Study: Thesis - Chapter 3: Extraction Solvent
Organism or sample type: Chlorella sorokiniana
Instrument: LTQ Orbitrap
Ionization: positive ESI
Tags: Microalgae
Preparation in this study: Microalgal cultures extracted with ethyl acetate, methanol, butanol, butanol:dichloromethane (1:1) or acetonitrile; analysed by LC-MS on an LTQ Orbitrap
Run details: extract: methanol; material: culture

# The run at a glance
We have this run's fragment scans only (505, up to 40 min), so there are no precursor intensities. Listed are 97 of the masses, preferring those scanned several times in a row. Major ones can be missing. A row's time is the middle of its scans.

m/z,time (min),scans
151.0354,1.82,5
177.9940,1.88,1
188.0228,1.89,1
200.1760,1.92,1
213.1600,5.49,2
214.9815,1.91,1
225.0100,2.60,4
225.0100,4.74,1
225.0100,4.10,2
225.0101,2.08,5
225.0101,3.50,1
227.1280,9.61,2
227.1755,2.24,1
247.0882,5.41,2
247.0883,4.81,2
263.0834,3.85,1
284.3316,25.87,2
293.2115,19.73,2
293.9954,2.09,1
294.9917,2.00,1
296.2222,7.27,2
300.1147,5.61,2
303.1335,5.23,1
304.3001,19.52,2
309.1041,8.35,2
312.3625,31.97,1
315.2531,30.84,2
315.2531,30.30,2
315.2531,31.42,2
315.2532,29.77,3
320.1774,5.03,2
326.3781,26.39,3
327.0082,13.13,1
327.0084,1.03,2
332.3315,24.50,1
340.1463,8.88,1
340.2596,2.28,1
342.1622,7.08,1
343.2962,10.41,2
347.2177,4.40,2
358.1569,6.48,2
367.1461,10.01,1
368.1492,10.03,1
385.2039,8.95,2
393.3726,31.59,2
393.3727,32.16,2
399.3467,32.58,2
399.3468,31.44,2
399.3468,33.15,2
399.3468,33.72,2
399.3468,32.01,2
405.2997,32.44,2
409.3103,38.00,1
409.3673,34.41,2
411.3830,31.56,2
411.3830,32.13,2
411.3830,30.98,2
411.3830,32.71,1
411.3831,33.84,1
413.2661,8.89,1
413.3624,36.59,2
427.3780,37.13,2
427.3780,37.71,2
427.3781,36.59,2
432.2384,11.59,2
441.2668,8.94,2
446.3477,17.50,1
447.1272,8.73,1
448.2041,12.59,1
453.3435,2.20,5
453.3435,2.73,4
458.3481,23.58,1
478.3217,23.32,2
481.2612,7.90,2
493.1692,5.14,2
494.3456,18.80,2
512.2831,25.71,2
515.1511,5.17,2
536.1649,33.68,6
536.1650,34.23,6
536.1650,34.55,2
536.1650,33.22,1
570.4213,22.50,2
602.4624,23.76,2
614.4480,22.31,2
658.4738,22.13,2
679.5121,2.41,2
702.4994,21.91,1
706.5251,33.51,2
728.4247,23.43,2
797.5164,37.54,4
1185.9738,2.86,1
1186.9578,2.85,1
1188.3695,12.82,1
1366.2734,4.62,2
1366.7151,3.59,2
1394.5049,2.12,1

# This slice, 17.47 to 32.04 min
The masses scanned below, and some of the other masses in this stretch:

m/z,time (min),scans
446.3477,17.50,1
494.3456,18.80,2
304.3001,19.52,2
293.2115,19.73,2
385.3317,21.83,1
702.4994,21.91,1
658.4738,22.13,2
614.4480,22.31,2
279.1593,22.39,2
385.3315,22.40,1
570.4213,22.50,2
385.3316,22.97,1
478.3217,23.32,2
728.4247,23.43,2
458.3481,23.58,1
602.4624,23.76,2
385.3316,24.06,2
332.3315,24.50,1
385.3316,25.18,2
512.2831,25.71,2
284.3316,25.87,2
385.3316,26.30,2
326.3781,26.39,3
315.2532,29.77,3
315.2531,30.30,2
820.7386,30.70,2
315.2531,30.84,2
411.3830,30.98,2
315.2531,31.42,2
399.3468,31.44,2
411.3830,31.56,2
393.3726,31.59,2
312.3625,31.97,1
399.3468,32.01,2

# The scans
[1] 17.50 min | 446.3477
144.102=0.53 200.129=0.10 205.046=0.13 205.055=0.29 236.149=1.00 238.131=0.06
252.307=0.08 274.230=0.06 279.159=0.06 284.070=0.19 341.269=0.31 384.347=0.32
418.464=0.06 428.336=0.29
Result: [M+H]+ of LDGTS 14:0, C24H47NO6 (rule-based lipid annotation).

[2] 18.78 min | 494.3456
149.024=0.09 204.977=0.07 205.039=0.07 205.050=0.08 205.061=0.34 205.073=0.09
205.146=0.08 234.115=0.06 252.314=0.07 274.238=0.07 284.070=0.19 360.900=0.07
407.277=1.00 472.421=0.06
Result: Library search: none. No formula scored well.

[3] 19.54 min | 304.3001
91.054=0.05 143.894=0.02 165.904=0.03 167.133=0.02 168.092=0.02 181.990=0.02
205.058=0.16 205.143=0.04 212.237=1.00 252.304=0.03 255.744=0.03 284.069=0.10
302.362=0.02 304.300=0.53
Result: Fragments: 212.237 C14H30N+, 91.054 C7H7+. Best ion formula, uncertain: C21H38N+. Class: Benzene and substituted derivatives.

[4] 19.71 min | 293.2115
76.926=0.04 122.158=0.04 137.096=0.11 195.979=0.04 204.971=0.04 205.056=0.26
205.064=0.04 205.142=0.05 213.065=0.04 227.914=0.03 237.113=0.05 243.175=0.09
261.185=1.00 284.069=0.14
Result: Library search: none. Ranked ion formulas (unconfirmed): C18H29O3+, score 0.17. Losses from the precursor: CH4O to 261.185. Low-mass fragments fit 137.096 C9H13O+.

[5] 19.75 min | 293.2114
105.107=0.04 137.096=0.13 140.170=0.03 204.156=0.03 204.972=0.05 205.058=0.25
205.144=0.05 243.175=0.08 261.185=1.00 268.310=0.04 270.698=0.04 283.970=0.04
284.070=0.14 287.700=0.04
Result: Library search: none. Ranked ion formulas (unconfirmed): C18H29O3+, score 0.37. Losses from the precursor: CH4O to 261.185. Low-mass fragments fit 137.096 C9H13O+.

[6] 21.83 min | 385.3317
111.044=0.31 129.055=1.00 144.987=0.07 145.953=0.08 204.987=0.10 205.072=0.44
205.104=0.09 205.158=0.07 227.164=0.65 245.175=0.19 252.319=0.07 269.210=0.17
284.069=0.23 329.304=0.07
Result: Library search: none. No formula scored well. Low-mass fragments fit 129.055 C6H9O3+, 111.044 C6H7O2+.

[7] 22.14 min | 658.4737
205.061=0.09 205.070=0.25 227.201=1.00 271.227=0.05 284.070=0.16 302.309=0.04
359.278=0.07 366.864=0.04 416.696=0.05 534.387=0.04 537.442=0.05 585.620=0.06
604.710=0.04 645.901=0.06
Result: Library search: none. No formula scored well.

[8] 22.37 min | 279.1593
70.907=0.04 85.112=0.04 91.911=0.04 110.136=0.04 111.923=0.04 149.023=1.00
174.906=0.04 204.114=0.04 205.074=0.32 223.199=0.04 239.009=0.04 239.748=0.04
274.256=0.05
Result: Ion C16H23O4+, likely [M+H]+ of C16H22O4; structure open. This scan alone may not settle the call.
Structure candidates for C16H22O4 [M+H]+, most likely first:
Dibutyl phthalate, CCCCOC(=O)c1ccccc1C(=O)OCCCC: 27%
Diisobutyl phthalate, CC(C)COC(=O)c1ccccc1C(=O)OCC(C)C: 9%
di-sec-butyl phthalate, CCC(C)OC(=O)c1ccccc1C(=O)OC(C)CC: 3%
MEHP, CCCCC(CC)COC(=O)c1ccccc1C(=O)O: 3%
other: 58%

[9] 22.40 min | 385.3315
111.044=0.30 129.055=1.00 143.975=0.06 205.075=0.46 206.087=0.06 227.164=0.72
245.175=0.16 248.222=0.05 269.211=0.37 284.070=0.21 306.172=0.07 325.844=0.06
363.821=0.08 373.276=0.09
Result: Fragments: 227.164 C13H23O3+, 129.055 C6H9O3+. Ion C23H45O4+, likely [M+H]+ of C23H44O4; structure open.
Structure candidates for C23H44O4 [M+H]+, most likely first:
6-O-decyl 1-O-heptyl hexanedioate, CCCCCCCCCCOC(=O)CCCCC(=O)OCCCCCCC: 46%
other: 54%

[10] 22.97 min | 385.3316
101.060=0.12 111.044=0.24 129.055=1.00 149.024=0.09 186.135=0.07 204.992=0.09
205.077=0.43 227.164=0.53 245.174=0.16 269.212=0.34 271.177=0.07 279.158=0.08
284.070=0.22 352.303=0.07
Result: Fragments: 227.164 C13H23O3+, 129.055 C6H9O3+. Ion C23H45O4+, likely [M+H]+ of C23H44O4; structure open.
Structure candidates for C23H44O4 [M+H]+, most likely first:
6-O-decyl 1-O-heptyl hexanedioate, CCCCCCCCCCOC(=O)CCCCC(=O)OCCCCCCC: 46%
other: 54%

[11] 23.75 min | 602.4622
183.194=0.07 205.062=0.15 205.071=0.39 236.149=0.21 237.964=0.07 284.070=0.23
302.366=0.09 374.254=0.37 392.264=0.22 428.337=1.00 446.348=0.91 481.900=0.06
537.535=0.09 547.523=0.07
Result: Best ion formula, uncertain: C33H64NO8+.

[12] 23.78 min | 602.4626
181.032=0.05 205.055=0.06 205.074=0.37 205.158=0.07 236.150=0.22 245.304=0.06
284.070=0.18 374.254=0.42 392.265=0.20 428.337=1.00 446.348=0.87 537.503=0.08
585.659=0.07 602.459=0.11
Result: Best ion formula, uncertain: C33H64NO8+.

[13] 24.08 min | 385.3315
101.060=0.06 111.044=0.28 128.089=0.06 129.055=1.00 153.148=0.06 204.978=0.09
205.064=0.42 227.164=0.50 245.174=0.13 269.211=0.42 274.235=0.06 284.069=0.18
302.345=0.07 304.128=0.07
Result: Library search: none. Ranked ion formulas (unconfirmed): C23H45O4+, score 0.61. The first would be C23H44O4 as [M+H]+. Assuming C23H45O4+: peaks explained: 269.211 C16H29O3+, 227.164 C13H23O3+, 129.055 C6H9O3+.

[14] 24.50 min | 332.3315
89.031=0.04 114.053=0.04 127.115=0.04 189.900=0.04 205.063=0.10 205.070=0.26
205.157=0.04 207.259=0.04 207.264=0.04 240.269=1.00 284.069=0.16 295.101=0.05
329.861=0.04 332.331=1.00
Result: [M]+ of C23H42N; a weak lead is Benzyl-dimethyl-tetradecylammonium, CCCCCCCCCCCCCC[N+](C)(C)Cc1ccccc1 or something close to it.
Structure candidates for C23H42N [M]+, most likely first:
Benzyl-dimethyl-tetradecylammonium, CCCCCCCCCCCCCC[N+](C)(C)Cc1ccccc1: 44%
other: 56%

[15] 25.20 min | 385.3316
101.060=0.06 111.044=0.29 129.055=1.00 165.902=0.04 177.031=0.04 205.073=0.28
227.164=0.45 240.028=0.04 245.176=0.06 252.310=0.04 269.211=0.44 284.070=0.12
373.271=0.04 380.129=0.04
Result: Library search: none. Ranked ion formulas (unconfirmed): C23H45O4+, score 0.70. The first would be C23H44O4 as [M+H]+. Low-mass fragments fit 129.055 C6H9O3+, 111.044 C6H7O2+, 101.060 C5H9O2+.

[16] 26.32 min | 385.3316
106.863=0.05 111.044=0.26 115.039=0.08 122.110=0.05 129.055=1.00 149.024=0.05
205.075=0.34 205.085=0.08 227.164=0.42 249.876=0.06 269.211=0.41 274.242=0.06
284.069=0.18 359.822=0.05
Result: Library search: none. Ranked ion formulas (unconfirmed): C23H45O4+, score 0.46. Low-mass fragments fit 129.055 C6H9O3+, 115.039 C5H7O3+, 111.044 C6H7O2+.

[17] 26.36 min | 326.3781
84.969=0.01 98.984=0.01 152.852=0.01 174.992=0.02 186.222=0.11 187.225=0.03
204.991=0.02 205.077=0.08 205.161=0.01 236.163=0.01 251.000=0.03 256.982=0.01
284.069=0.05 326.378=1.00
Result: [M]+ of C22H48N; a weak lead is Didecyl-dimethylammonium, CCCCCCCCCC[N+](C)(C)CCCCCCCCCC or something close to it.

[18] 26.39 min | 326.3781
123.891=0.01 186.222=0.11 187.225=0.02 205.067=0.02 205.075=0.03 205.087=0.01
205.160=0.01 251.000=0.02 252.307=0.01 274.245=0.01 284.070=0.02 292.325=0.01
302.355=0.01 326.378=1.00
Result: [M]+ of C22H48N; a weak lead is Didecyl-dimethylammonium, CCCCCCCCCC[N+](C)(C)CCCCCCCCCC or something close to it.

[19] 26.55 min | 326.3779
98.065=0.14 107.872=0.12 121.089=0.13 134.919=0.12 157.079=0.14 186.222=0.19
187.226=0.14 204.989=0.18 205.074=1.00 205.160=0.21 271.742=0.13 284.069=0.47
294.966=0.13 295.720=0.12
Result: Best ion formula, uncertain: C22H48N+. This scan alone may not settle the call. Some main peaks are unassigned, so the spectrum may be mixed.

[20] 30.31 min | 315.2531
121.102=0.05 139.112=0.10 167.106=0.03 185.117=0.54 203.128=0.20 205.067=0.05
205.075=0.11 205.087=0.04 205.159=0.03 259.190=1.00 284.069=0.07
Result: Assigned product ions: 259.190 C14H27O4+, 203.128 C10H19O4+, 185.117 C10H17O3+, 139.112 C9H15O+. Tentative: Dibutyl sebacate (C18H34O4, [M+H]+), CCCCOC(=O)CCCCCCCCC(=O)OCCCC, or a close isomer.

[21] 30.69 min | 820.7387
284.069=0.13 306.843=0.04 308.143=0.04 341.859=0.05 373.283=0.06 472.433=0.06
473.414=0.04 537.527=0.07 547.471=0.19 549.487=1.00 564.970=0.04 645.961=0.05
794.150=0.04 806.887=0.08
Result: Lipid: TG 48:2 (C51H94O6, [M+NH4]+).

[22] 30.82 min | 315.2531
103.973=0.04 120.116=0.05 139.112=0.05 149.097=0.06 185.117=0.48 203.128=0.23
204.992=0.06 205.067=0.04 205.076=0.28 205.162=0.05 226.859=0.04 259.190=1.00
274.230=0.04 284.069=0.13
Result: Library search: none. Ranked ion formulas (unconfirmed): C18H35O4+, score 0.43. Losses from the precursor: C4H8 to 259.190.

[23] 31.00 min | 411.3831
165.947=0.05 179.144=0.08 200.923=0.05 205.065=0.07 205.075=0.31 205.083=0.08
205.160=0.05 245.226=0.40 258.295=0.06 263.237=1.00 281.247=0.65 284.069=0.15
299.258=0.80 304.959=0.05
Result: Ion C26H51O3+, likely [M+H]+ of C26H50O3; structure open. Some main peaks are unassigned, so the spectrum may be mixed.

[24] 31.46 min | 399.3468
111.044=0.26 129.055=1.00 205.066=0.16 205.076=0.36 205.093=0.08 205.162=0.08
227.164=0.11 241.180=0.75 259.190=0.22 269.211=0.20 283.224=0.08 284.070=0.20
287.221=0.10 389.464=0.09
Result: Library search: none. No formula scored well. Low-mass fragments fit 129.055 C6H9O3+, 111.044 C6H7O2+.

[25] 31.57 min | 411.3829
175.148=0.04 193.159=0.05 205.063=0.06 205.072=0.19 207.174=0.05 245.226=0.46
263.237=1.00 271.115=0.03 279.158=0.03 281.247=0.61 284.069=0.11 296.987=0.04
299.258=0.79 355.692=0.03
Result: Ion C26H51O3+, likely [M+H]+ of C26H50O3; structure open. Some main peaks are unassigned, so the spectrum may be mixed.

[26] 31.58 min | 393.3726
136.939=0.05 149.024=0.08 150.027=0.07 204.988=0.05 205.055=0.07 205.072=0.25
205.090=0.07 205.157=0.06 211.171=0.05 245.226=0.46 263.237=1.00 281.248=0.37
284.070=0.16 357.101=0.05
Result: Appears at about the same time as scan 25, and the two masses fit one molecule, C26H50O3, as [M+H]+ there and [M+H-H2O]+ here. The ion is then C26H49O2+.
Structure candidates for C26H48O2 [M+H]+, most likely first:
octyl (9Z,12Z)-octadeca-9,12-dienoate, CCCCCC=CCC=CCCCCCCCC(=O)OCCCCCCCC: 24%
2-ethylhexyl (9Z,12Z)-octadeca-9,12-dienoate, CCCCCC=CCC=CCCCCCCCC(=O)OCC(CC)CCCC: 13%
6-methylheptyl (9Z,12Z)-octadeca-9,12-dienoate, CCCCCC=CCC=CCCCCCCCC(=O)OCCCCCC(C)C: 11%
other: 52%

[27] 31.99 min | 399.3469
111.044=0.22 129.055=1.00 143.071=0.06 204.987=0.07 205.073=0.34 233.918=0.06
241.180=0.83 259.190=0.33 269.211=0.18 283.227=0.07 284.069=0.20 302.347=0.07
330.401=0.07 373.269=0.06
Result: Assigned ions: 241.180 C14H25O3+, 129.055 C6H9O3+. Ion C24H47O4+, likely [M+H]+ of C24H46O4; structure open. Class: Fatty Acyls.

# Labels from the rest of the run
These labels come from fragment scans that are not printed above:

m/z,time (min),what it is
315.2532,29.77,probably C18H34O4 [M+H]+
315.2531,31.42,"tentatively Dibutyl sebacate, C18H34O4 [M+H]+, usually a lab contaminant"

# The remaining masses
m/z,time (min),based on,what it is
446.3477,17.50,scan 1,"LDGTS 14:0, C24H47NO6 [M+H]+"
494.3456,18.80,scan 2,not assigned
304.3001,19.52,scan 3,tentatively C21H38N+
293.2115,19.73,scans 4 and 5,not assigned
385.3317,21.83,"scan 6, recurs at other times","not assigned (perhaps background, or a peak's tail)"
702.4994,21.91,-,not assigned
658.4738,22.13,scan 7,not assigned
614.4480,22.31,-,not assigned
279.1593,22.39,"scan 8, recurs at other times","probably C16H22O4 [M+H]+ (perhaps background, or a peak's tail)"
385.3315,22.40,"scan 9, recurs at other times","probably C23H44O4 [M+H]+ (perhaps background, or a peak's tail)"
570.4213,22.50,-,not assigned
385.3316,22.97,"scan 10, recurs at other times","probably C23H44O4 [M+H]+ (perhaps background, or a peak's tail)"
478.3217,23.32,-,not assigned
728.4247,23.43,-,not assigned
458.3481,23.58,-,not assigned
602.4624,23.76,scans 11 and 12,tentatively C33H64NO8+
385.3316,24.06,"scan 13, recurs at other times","not assigned (perhaps background, or a peak's tail)"
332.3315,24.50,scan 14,"tentatively Benzyl-dimethyl-tetradecylammonium or an isomer, C23H42N [M]+, usually a lab contaminant"
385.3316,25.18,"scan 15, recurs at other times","not assigned (perhaps background, or a peak's tail)"
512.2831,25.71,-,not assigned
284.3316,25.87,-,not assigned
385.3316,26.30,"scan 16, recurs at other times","not assigned (perhaps background, or a peak's tail)"
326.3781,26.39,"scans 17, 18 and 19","tentatively Didecyl-dimethylammonium or an isomer, C22H48N [M]+, usually a lab contaminant"
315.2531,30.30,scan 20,"tentatively Dibutyl sebacate or an isomer, C18H34O4 [M+H]+, usually a lab contaminant"
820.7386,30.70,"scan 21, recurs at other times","TG 48:2, C51H94O6 [M+NH4]+ (perhaps background, or a peak's tail)"
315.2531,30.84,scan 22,not assigned
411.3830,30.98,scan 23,probably C26H50O3 [M+H]+ (the spectrum may be mixed)
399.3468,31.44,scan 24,not assigned
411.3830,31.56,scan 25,probably C26H50O3 [M+H]+ (the spectrum may be mixed)
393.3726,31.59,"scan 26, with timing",probably [M+H-H2O]+ of the molecule that gives 411.3830 (C26H50O3)
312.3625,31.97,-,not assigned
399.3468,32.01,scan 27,probably C24H46O4 [M+H]+

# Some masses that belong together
- At 31.56 min, 2 masses probably come from one molecule, C26H50O3: 411.3830 [M+H]+ and 393.3726 [M+H-H2O]+.